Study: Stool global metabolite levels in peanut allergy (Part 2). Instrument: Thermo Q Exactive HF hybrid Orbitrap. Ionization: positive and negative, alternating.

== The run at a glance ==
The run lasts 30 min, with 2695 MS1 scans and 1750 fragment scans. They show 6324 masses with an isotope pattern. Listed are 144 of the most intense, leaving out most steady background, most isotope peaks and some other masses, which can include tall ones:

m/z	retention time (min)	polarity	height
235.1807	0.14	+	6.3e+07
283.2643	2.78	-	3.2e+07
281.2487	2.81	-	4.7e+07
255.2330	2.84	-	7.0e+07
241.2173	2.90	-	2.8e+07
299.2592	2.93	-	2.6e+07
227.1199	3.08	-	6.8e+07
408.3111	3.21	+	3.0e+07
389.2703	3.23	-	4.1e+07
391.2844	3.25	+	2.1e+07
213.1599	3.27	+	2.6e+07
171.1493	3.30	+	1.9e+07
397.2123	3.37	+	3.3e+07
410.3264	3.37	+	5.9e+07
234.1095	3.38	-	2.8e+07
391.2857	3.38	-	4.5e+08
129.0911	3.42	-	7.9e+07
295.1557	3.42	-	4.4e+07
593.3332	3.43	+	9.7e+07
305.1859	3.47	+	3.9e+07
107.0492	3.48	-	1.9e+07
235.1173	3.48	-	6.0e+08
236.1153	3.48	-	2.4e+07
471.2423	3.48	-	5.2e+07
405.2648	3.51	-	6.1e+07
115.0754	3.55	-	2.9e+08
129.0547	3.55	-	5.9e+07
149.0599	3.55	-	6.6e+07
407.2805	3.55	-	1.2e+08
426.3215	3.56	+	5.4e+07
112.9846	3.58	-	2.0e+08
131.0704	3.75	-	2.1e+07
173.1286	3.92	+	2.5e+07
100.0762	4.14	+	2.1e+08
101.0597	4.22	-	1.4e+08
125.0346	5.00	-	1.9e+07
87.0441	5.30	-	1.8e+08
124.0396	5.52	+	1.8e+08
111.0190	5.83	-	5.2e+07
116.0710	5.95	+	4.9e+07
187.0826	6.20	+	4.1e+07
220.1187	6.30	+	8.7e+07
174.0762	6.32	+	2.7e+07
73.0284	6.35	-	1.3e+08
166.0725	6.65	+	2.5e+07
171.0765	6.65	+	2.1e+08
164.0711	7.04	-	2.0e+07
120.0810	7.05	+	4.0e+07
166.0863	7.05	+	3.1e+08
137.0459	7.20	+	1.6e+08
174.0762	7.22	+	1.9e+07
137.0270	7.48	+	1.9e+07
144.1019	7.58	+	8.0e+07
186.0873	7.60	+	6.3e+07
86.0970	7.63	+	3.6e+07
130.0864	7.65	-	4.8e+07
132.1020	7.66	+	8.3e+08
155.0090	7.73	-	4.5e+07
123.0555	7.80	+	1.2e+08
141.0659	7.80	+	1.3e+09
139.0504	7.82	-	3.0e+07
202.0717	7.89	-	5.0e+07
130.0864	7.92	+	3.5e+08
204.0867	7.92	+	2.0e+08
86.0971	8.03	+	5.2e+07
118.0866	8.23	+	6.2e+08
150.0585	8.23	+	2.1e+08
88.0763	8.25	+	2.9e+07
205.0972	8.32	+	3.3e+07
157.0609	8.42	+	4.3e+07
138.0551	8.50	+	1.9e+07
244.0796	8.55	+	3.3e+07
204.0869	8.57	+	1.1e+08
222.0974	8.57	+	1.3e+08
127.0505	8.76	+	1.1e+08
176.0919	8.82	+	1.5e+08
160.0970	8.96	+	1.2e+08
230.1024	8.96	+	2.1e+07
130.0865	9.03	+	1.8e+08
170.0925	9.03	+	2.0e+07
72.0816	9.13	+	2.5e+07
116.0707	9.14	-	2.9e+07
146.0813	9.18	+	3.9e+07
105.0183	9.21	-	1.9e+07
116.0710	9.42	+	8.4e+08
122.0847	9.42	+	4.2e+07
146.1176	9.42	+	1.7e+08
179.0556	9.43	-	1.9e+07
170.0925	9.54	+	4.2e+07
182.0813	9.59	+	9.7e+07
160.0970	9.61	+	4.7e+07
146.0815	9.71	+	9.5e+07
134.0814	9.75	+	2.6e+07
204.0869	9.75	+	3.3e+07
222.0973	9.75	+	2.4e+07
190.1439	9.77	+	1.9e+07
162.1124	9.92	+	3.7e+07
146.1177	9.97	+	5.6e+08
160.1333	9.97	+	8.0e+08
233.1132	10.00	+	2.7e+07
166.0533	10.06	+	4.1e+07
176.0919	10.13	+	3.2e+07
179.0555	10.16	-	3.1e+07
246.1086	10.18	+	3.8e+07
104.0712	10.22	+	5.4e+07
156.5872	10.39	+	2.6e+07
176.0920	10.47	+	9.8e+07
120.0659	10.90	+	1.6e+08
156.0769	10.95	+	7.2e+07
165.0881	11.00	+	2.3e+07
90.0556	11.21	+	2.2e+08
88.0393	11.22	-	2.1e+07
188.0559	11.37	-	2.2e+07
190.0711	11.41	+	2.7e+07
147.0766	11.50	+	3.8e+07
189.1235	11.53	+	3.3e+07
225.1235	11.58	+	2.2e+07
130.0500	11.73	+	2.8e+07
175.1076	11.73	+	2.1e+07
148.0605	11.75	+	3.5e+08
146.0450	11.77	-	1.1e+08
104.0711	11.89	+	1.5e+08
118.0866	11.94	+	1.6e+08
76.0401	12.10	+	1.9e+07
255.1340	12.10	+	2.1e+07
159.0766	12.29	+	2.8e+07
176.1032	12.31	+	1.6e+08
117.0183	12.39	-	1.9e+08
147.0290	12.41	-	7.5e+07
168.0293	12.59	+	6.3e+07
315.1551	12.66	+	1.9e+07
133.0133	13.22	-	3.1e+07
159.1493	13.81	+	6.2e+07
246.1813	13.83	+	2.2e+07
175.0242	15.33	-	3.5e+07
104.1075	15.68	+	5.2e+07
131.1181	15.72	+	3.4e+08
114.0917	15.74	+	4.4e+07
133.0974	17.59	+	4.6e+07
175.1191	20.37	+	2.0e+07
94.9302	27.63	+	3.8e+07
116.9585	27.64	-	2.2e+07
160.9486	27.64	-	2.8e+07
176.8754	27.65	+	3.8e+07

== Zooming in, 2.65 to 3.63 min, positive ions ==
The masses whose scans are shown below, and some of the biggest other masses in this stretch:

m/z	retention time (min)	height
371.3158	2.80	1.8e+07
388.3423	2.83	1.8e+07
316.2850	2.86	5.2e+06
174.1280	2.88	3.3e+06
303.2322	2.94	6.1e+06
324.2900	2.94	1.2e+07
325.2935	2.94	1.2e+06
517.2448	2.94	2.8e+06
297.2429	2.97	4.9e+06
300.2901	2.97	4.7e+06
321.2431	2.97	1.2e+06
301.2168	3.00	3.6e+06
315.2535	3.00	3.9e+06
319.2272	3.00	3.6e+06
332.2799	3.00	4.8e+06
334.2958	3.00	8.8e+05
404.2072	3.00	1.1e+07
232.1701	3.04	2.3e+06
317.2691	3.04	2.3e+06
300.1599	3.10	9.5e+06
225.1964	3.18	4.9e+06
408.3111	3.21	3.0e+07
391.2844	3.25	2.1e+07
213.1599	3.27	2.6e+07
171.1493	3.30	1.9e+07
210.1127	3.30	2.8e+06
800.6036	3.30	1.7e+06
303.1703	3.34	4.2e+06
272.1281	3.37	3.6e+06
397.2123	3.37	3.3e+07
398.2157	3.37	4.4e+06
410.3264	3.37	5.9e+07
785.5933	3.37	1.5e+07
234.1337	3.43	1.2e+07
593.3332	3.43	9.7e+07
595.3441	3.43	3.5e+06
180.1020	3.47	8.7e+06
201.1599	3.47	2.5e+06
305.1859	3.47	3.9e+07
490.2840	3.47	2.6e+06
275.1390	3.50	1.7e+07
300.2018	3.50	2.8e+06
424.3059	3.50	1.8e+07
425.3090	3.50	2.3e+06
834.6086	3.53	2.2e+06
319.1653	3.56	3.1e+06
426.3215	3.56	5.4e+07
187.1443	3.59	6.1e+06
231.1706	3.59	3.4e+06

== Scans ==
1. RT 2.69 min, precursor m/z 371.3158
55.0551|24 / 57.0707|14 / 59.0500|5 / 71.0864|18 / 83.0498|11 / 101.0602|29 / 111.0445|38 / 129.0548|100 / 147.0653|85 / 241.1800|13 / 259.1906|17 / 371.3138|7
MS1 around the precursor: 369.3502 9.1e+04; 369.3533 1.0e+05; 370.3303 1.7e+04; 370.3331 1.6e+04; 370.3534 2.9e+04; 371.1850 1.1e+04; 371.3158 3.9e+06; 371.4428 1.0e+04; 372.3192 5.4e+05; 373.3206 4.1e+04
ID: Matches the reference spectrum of Di(2-ethylhexyl) adipate. Formula C22H42O4, ion [M+H]+, structure CCCCC(CC)COC(=O)CCCCC(=O)OCC(CC)CCCC. Compound class: Fatty Acyls.
Assigned peaks:
- 371.3138 = C22H43O4+ (precursor)
- 259.1906 = C14H27O4+ from *OC(=O)CCCCC(=O)OCC(CC)CCCC
- 241.1800 = C14H25O3+ from *C(=O)CCCCC(=O)OCC(CC)CCCC
- 147.0653 = C6H11O4+
- 129.0548 = C6H9O3+
- 111.0445 = C6H7O2+
- 101.0602 = C5H9O2+
- 83.0498 = C5H7O+
- 71.0864 = C5H11+
- 59.0500 = C3H7O+
- 57.0707 = C4H9+ from *CCCC
- 55.0551 = C4H7+

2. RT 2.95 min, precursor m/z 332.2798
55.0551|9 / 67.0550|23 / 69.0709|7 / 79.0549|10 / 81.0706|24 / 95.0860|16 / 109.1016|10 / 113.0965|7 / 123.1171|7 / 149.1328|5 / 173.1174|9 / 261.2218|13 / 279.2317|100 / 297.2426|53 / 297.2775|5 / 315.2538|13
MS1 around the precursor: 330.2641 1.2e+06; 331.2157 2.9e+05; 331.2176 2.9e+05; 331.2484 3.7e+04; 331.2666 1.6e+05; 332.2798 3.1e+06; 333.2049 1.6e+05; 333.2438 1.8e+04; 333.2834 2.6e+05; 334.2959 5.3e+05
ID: C18H38NO4+; most likely C18H34O4 as [M+NH4]+. No structure assigned. Confidence 0.95. Likely class: Fatty Acyls.
Assigned peaks:
- 315.2538 = C18H35O4+
- 297.2426 = C18H33O3+
- 279.2317 = C18H31O2+
- 261.2218 = C18H29O+
- 173.1174 = C9H17O3+
- 149.1328 = C11H17+
- 123.1171 = C9H15+
- 113.0965 = C7H13O+
- 109.1016 = C8H13+
- 95.0860 = C7H11+
- 81.0706 = C6H9+
- 79.0549 = C6H7+
- 69.0709 = C5H9+
- 67.0550 = C5H7+
- 55.0551 = C4H7+

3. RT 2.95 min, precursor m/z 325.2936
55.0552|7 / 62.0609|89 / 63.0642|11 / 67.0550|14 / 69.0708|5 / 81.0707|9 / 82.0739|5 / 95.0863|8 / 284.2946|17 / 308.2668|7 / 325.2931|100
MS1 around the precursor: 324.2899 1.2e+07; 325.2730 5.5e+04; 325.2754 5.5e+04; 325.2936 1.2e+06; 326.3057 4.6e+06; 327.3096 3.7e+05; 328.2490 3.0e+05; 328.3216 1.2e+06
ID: Tentatively the lipid NAE 18:2 (C20H37NO2, [M+H]+). What was isolated is the M+1 isotope of that ion. Confidence 0.67.

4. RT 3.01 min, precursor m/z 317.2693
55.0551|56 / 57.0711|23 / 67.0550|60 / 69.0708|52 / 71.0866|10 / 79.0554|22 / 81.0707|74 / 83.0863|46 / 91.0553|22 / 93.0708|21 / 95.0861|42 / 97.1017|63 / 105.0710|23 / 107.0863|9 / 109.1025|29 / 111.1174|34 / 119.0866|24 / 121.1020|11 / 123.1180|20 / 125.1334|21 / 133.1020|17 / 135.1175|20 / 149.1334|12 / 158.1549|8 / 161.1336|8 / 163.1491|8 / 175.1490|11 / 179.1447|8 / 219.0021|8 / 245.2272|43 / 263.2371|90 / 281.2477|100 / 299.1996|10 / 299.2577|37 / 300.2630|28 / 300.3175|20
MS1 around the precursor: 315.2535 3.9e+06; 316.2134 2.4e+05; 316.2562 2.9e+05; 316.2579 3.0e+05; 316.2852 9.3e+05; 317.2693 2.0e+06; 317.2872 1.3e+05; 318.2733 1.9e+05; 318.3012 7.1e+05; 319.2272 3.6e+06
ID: C18H37O4+; most likely C18H36O4 as [M+H]+. No structure assigned. Confidence 0.97. Likely class: Fatty Acyls.
Assigned peaks:
- 299.2577 = C18H35O3+
- 281.2477 = C18H33O2+
- 263.2371 = C18H31O+
- 245.2272 = C18H29+
- 163.1491 = C12H19+
- 161.1336 = C12H17+
- 149.1334 = C11H17+
- 135.1175 = C10H15+
- 133.1020 = C10H13+
- 125.1334 = C9H17+
- 123.1180 = C9H15+
- 121.1020 = C9H13+
- 119.0866 = C9H11+
- 111.1174 = C8H15+
- 107.0863 = C8H11+
- 105.0710 = C8H9+
- 97.1017 = C7H13+
- 95.0861 = C7H11+
- 93.0708 = C7H9+
- 91.0553 = C7H7+
- 83.0863 = C6H11+
- 81.0707 = C6H9+
- 71.0866 = C5H11+
- 69.0708 = C5H9+
- 67.0550 = C5H7+
- 55.0551 = C4H7+

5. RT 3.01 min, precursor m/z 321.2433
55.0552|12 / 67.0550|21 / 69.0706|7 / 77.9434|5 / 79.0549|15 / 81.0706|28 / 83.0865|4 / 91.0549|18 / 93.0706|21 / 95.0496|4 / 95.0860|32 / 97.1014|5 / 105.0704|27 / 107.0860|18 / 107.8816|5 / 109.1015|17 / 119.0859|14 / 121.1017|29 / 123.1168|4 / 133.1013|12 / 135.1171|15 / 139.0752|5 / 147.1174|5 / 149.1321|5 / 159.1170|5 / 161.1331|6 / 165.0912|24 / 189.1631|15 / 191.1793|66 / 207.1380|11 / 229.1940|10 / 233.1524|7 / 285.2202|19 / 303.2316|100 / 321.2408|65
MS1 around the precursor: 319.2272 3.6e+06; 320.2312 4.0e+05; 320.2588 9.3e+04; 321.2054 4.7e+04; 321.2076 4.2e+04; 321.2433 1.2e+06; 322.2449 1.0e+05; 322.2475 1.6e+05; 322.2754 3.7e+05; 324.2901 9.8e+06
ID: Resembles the [M+H-H2O]+ spectrum of ChenoDeoxyCholic acid (CC(CCC(=O)O)C1CCC2C3C(O)CC4CC(O)CCC4(C)C3CCC12C, m/z 375.2894); the precursor differs by -C4H6. (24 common, 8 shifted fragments) That gives C20H33O3+. The scaffold is a hypothesis.
Assigned peaks:
- 321.2408 = C20H33O3+ (precursor)
- 303.2316 = C20H31O2+
- 207.1380 = C13H19O2+
- 161.1331 = C12H17+
- 159.1170 = C12H15+
- 149.1321 = C11H17+
- 147.1174 = C11H15+
- 139.0752 = C8H11O2+
- 135.1171 = C10H15+
- 133.1013 = C10H13+
- 123.1168 = C9H15+
- 121.1017 = C9H13+
- 119.0859 = C9H11+
- 109.1015 = C8H13+
- 107.0860 = C8H11+
- 105.0704 = C8H9+
- 95.0860 = C7H11+
- 93.0706 = C7H9+
- 91.0549 = C7H7+
- 83.0865 = C6H11+
- 81.0706 = C6H9+
- 79.0549 = C6H7+
- 69.0706 = C5H9+
- 67.0550 = C5H7+
- 55.0552 = C4H7+

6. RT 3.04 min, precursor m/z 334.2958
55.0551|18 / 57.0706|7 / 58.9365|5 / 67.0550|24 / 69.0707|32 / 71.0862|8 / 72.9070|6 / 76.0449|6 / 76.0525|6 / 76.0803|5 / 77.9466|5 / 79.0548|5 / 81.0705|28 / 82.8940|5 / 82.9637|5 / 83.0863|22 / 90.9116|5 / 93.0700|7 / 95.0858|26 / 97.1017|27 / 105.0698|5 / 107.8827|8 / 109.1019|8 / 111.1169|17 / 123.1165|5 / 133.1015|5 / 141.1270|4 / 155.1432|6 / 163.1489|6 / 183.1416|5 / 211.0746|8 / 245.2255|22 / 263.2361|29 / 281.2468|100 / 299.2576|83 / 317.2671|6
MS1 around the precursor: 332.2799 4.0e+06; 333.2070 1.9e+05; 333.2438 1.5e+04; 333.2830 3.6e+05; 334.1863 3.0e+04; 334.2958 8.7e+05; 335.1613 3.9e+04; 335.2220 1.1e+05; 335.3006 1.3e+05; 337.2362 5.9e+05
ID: Comes out with scan 4, and together they fit one molecule, C18H36O4, as [M+H]+ there and [M+NH4]+ here. The ion is then C18H40NO4+.
Assigned peaks:
- 299.2576 = C18H35O3+
- 163.1489 = C12H19+
- 155.1432 = C10H19O+
- 141.1270 = C9H17O+
- 133.1015 = C10H13+
- 123.1165 = C9H15+
- 111.1169 = C8H15+
- 109.1019 = C8H13+
- 105.0698 = C8H9+
- 97.1017 = C7H13+
- 95.0858 = C7H11+
- 93.0700 = C7H9+
- 83.0863 = C6H11+
- 81.0705 = C6H9+
- 79.0548 = C6H7+
- 71.0862 = C5H11+
- 69.0707 = C5H9+
- 67.0550 = C5H7+
- 57.0706 = C4H9+
- 55.0551 = C4H7+

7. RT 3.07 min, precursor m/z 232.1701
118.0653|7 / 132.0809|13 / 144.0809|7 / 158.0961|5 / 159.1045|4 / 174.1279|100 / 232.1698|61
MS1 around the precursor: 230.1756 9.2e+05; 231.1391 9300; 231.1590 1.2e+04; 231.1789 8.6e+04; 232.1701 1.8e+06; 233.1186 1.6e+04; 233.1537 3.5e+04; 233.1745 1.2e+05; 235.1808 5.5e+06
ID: C15H22NO+; most likely C15H21NO as [M+H]+. No structure assigned. Confidence 0.89.
Assigned peaks:
- 232.1698 = C15H22NO+ (precursor)
- 174.1279 = C12H16N+
- 158.0961 = C11H12N+
- 144.0809 = C10H10N+
- 132.0809 = C9H10N+
- 118.0653 = C8H8N+

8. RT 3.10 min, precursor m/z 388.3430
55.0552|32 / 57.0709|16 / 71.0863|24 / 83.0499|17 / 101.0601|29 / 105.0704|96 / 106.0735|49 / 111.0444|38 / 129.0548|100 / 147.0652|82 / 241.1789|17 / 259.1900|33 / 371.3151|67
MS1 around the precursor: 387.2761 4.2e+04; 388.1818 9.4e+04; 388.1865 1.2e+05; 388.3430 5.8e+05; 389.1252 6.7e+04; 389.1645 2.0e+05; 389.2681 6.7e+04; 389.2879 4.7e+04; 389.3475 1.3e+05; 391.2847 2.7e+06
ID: This mass peaks at the same time as that of scan 1, and together they fit one molecule, C22H42O4, as [M+H]+ there and [M+NH4]+ here. Likely Di(2-ethylhexyl) adipate, CCCCC(CC)COC(=O)CCCCC(=O)OCC(CC)CCCC or a close isomer (C22H42O4, [M+NH4]+). Confidence 0.78. Likely class: Fatty Acyls.
Structure candidates for C22H42O4 [M+NH4]+, most likely first:
- Di(2-ethylhexyl) adipate, CCCCC(CC)COC(=O)CCCCC(=O)OCC(CC)CCCC (0.49)
- Dioctyl adipate, CCCCCCCCOC(=O)CCCCC(=O)OCCCCCCCC (0.16)
- not listed (0.35)
Assigned peaks:
- 371.3151 = C22H43O4+
- 259.1900 = C14H27O4+
- 147.0652 = C6H11O4+
- 129.0548 = C6H9O3+
- 111.0444 = C6H7O2+
- 105.0704 = C8H9+
- 101.0601 = C5H9O2+
- 83.0499 = C5H7O+
- 71.0863 = C5H11+
- 57.0709 = C4H9+
- 55.0552 = C4H7+

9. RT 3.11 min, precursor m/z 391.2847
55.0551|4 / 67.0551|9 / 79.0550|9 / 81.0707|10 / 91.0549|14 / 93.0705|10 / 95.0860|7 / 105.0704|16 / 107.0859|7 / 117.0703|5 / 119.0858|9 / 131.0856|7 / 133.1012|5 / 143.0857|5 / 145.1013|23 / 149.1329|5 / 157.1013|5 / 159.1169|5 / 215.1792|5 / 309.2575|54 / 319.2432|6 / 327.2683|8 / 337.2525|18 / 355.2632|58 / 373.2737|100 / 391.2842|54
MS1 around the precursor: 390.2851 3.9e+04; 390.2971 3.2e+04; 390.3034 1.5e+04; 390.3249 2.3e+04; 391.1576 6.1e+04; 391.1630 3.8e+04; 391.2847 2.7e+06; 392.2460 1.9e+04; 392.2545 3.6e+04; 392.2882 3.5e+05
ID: The ion is C24H39O4+. Confidence 1.00. Likely class: Steroids and steroid derivatives.
Assigned peaks:
- 391.2842 = C24H39O4+ (precursor)
- 373.2737 = C24H37O3+
- 355.2632 = C24H35O2+
- 337.2525 = C24H33O+
- 327.2683 = C23H35O+
- 319.2432 = C24H31+
- 309.2575 = C23H33+
- 215.1792 = C16H23+
- 159.1169 = C12H15+
- 157.1013 = C12H13+
- 149.1329 = C11H17+
- 145.1013 = C11H13+
- 143.0857 = C11H11+
- 133.1012 = C10H13+
- 131.0856 = C10H11+
- 119.0858 = C9H11+
- 117.0703 = C9H9+
- 107.0859 = C8H11+
- 105.0704 = C8H9+
- 95.0860 = C7H11+
- 93.0705 = C7H9+
- 91.0549 = C7H7+
- 81.0707 = C6H9+
- 79.0550 = C6H7+
- 67.0551 = C5H7+
- 55.0551 = C4H7+

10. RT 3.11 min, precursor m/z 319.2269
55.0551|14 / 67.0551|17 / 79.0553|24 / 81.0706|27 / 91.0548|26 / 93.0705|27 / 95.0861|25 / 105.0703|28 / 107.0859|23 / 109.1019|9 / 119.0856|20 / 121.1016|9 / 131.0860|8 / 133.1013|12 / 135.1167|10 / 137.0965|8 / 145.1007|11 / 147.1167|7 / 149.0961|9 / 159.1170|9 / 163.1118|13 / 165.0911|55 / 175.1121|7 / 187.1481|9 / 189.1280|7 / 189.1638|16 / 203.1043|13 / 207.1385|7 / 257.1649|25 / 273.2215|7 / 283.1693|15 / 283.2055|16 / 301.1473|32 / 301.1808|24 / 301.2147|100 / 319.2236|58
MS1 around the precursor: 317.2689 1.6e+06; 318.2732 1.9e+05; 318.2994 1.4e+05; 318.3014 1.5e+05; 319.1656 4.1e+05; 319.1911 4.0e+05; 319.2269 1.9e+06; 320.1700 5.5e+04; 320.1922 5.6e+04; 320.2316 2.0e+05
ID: Precursor loses 2 H2O to 283.2055. Fragments with one fitting formula: 163.1118 C11H15O+, 159.1170 C12H15+, 149.0961 C10H13O+, 147.1167 C11H15+, 137.0965 C9H13O+, 135.1167 C10H15+, 133.1013 C10H13+, 131.0860 C10H11+, 121.1016 C9H13+, 119.0856 C9H11+, 109.1019 C8H13+, 107.0859 C8H11+, 105.0703 C8H9+, 95.0861 C7H11+, 93.0705 C7H9+, 91.0548 C7H7+.

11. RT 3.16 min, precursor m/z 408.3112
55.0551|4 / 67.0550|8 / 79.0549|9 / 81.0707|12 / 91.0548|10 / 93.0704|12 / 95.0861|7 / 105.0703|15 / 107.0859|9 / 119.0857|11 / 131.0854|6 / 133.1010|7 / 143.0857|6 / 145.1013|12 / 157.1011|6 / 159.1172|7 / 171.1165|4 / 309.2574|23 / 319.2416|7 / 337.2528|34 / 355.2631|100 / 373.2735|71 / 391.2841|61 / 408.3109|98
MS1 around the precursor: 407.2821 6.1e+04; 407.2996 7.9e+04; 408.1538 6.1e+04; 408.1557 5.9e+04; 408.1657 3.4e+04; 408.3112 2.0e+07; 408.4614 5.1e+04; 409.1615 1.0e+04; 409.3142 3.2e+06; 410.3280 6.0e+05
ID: Tentatively 7alpha-hydroxy-3-oxo-5beta-cholan-24-oate, CC(CCC(=O)O)C1CCC2C3C(O)CC4CC(=O)CCC4(C)C3CCC12C or a related isomer (C24H38O4, [M+NH4]+). Confidence 0.64. Likely class: Steroids and steroid derivatives.
Assigned peaks:
- 408.3109 = C24H42NO4+ (precursor)
- 391.2841 = C24H39O4+
- 373.2735 = C24H37O3+
- 355.2631 = C24H35O2+
- 337.2528 = C24H33O+
- 319.2416 = C24H31+
- 309.2574 = C23H33+
- 171.1165 = C13H15+
- 159.1172 = C12H15+
- 157.1011 = C12H13+
- 145.1013 = C11H13+
- 143.0857 = C11H11+
- 133.1010 = C10H13+
- 131.0854 = C10H11+
- 119.0857 = C9H11+
- 107.0859 = C8H11+
- 105.0703 = C8H9+
- 95.0861 = C7H11+
- 93.0704 = C7H9+
- 91.0548 = C7H7+
- 81.0707 = C6H9+
- 79.0549 = C6H7+
- 67.0550 = C5H7+
- 55.0551 = C4H7+

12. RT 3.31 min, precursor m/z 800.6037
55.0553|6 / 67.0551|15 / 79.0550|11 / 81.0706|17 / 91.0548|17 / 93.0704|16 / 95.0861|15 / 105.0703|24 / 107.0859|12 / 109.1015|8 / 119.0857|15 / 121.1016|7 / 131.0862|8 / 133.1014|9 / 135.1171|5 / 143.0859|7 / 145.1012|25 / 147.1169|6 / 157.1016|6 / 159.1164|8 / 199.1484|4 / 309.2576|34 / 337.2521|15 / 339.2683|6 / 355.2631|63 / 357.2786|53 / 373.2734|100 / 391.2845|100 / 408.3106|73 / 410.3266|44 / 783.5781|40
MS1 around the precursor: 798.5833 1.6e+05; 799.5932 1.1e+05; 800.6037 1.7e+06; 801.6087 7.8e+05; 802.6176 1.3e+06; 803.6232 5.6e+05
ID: Precursor loses NH3 to 783.5781. Fragments with one fitting formula: 157.1016 C12H13+, 147.1169 C11H15+, 145.1012 C11H13+, 143.0859 C11H11+, 133.1014 C10H13+, 131.0862 C10H11+, 121.1016 C9H13+, 119.0857 C9H11+, 109.1015 C8H13+, 107.0859 C8H11+, 105.0703 C8H9+, 95.0861 C7H11+, 93.0704 C7H9+, 91.0548 C7H7+, 81.0706 C6H9+.

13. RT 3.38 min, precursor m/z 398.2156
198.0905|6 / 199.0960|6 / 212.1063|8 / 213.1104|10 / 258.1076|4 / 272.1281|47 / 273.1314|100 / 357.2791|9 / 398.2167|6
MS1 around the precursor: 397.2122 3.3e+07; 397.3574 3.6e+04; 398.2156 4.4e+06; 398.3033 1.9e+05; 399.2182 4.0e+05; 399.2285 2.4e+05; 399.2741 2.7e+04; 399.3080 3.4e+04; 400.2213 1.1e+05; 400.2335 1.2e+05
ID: The ion is C23H29N2O4+. What was isolated is the M+1 isotope of that ion.

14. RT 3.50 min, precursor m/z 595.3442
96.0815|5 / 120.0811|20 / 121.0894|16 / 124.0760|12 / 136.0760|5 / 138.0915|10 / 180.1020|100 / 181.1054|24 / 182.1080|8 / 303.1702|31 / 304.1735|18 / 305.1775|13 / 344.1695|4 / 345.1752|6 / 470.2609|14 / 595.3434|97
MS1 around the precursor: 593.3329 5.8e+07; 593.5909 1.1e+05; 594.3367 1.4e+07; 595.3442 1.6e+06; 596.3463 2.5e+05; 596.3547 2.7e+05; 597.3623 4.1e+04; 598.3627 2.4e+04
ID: Fragments with one fitting formula: 138.0915 C8H12NO+, 136.0760 C8H10NO+, 124.0760 C7H10NO+, 120.0811 C8H10N+.

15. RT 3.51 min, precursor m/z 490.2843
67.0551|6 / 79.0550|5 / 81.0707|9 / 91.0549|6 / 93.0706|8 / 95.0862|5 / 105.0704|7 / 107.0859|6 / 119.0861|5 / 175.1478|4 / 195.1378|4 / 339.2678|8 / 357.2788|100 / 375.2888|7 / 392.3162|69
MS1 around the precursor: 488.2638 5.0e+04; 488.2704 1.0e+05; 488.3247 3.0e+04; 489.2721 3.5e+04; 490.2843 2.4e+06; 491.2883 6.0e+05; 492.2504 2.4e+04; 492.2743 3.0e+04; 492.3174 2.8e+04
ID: Formula candidates: C24H46NO5P2+, score 0.14. Fragments with one fitting formula: 119.0861 C9H11+, 107.0859 C8H11+, 105.0704 C8H9+, 93.0706 C7H9+, 91.0549 C7H7+.

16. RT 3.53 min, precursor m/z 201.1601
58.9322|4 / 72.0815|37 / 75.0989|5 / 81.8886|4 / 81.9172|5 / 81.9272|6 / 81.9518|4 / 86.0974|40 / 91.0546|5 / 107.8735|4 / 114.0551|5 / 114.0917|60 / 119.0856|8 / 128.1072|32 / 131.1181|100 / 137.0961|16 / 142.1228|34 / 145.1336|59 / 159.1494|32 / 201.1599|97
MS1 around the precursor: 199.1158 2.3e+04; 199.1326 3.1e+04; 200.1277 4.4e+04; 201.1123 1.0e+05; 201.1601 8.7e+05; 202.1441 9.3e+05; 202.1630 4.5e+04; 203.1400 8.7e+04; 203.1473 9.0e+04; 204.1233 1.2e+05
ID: C10H21N2O2+; most likely C10H20N2O2 as [M+H]+. No structure assigned. Confidence 0.94. Likely class: Carboxylic acids and derivatives.
Structure candidates for C10H20N2O2 [M+H]+, most likely first:
- CCC(=O)NCCCCCNC(C)=O (in silico) (0.12)
- not listed (0.88)
Assigned peaks:
- 201.1599 = C10H21N2O2+ (precursor)
- 159.1494 = C8H19N2O+
- 145.1336 = C7H17N2O+
- 142.1228 = C8H16NO+
- 137.0961 = C9H13O+
- 131.1181 = C6H15N2O+
- 128.1072 = C7H14NO+
- 119.0856 = C9H11+
- 114.0917 = C6H12NO+
- 114.0551 = C5H8NO2+
- 91.0546 = C7H7+
- 86.0974 = C5H12N+
- 72.0815 = C4H10N+

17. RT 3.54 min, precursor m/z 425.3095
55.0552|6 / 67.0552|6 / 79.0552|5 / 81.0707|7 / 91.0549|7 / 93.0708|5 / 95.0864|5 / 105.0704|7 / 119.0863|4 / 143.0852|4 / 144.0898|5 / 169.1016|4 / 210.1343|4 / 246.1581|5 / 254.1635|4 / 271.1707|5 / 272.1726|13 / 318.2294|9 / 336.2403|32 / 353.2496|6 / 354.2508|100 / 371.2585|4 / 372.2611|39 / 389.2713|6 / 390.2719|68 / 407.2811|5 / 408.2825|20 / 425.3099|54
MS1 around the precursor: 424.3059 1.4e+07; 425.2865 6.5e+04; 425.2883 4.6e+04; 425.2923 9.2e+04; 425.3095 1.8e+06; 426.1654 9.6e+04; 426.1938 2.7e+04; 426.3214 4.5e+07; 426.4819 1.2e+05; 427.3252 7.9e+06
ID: The ion is C24H42NO5+. What was isolated is the M+1 isotope of that ion.

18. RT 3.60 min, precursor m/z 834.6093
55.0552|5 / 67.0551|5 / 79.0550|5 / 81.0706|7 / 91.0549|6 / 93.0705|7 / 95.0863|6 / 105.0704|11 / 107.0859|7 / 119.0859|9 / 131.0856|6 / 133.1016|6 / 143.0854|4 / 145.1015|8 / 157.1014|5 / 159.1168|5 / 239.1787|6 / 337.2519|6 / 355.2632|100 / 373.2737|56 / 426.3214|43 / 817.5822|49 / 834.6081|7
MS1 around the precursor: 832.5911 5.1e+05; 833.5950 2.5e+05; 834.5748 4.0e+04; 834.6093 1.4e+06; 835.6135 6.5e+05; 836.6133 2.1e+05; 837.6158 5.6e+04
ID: [2M+NH4]+ of C24H40O5; best candidate, uncertain: cholic acid, CC(CCC(=O)O)C1CCC2C3C(O)CC4CC(O)CCC4(C)C3CC(O)C12C. Confidence 0.53. Likely class: Steroids and steroid derivatives. Another ion of the same compound would help confirm this.
Assigned peaks:
- 834.6081 = C48H84NO10+ (precursor)
- 817.5822 = C48H81O10+
- 426.3214 = C24H44NO5+
- 373.2737 = C24H37O3+
- 355.2632 = C24H35O2+
- 159.1168 = C12H15+
- 157.1014 = C12H13+
- 145.1015 = C11H13+
- 143.0854 = C11H11+
- 133.1016 = C10H13+
- 131.0856 = C10H11+
- 119.0859 = C9H11+
- 107.0859 = C8H11+
- 105.0704 = C8H9+
- 95.0863 = C7H11+
- 93.0705 = C7H9+
- 91.0549 = C7H7+
- 81.0706 = C6H9+
- 79.0550 = C6H7+
- 67.0551 = C5H7+
- 55.0552 = C4H7+

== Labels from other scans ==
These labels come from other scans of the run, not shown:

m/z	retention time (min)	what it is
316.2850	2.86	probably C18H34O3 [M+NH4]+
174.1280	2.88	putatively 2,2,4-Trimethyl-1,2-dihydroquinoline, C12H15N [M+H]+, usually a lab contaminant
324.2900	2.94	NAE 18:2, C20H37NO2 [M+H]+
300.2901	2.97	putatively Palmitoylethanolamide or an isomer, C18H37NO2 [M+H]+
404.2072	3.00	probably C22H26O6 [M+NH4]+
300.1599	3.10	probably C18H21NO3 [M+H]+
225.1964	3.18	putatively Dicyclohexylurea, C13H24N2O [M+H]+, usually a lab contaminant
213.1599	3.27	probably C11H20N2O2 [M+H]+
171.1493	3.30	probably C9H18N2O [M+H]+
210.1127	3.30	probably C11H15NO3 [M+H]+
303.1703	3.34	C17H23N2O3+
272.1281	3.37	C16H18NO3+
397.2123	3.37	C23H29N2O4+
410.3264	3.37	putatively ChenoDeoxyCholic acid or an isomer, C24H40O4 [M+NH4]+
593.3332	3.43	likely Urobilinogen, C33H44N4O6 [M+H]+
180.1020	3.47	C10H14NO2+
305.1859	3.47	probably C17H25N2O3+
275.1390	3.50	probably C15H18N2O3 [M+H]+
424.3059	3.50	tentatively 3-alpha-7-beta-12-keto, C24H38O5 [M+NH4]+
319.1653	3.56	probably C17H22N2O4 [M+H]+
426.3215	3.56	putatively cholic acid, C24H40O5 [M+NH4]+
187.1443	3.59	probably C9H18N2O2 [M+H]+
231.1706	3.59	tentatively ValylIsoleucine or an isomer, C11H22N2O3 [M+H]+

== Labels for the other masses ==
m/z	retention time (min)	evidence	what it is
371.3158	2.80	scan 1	putatively Di(2-ethylhexyl) adipate, C22H42O4 [M+H]+, usually a lab contaminant
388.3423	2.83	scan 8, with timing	probably [M+NH4]+ of the molecule that gives 371.3158 (putatively Di(2-ethylhexyl) adipate), usually a lab contaminant
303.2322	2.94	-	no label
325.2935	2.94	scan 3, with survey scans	probably an isotope peak of 324.2900
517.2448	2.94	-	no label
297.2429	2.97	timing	probably [M+H-H2O]+ of the molecule that gives 332.2799 (C18H34O4)
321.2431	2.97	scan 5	C20H33O3+
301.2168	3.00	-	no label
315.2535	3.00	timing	probably [M+H]+ of the molecule that gives 332.2799 (C18H34O4)
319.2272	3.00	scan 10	no label
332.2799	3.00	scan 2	probably C18H34O4 [M+NH4]+
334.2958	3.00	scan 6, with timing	probably [M+NH4]+ of the molecule that gives 317.2691 (C18H36O4)
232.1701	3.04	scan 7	probably C15H21NO [M+H]+
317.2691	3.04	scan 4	probably C18H36O4 [M+H]+
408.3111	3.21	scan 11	tentatively 7alpha-hydroxy-3-oxo-5beta-cholan-24-oate or an isomer, C24H38O4 [M+NH4]+
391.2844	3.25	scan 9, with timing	probably [M+H]+ of the molecule that gives 408.3111 (tentatively 7alpha-hydroxy-3-oxo-5beta-cholan-24-oate or an isomer)
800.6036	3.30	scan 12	no label
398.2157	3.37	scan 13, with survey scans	probably an isotope peak of 397.2123
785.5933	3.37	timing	probably [2M+H]+ of the molecule that gives 410.3264 (putatively ChenoDeoxyCholic acid or an isomer)
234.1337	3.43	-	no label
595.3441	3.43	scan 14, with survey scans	probably an isotope peak of 593.3332
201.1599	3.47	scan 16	probably C10H20N2O2 [M+H]+
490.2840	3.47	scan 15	no label
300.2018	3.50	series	probably an ethoxylated polymer, in a series with steps of C2H4O
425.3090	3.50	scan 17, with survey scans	probably an isotope peak of 424.3059
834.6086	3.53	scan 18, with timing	probably [2M+NH4]+ of the molecule that gives 426.3215 (putatively cholic acid)

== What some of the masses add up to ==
- At 2.80 min, 2 masses probably come from one molecule, putatively Di(2-ethylhexyl) adipate (C22H42O4), usually a lab contaminant: 371.3158 [M+H]+ and 388.3423 [M+NH4]+.
- At 3.00 min, 3 masses probably come from one molecule, C18H34O4: 332.2799 [M+NH4]+, 315.2535 [M+H]+ and 297.2429 [M+H-H2O]+.
- At 3.04 min, 2 masses probably come from one molecule, C18H36O4: 317.2691 [M+H]+ and 334.2958 [M+NH4]+.
- At 3.21 min, 2 masses probably come from one molecule, tentatively 7alpha-hydroxy-3-oxo-5beta-cholan-24-oate or an isomer (C24H38O4): 408.3111 [M+NH4]+ and 391.2844 [M+H]+.
- At 3.37 min, 2 masses probably come from one molecule, putatively ChenoDeoxyCholic acid or an isomer (C24H40O4): 410.3264 [M+NH4]+ and 785.5933 [2M+H]+.
- At 3.56 min, 2 masses probably come from one molecule, putatively cholic acid (C24H40O5): 426.3215 [M+NH4]+ and 834.6086 [2M+NH4]+.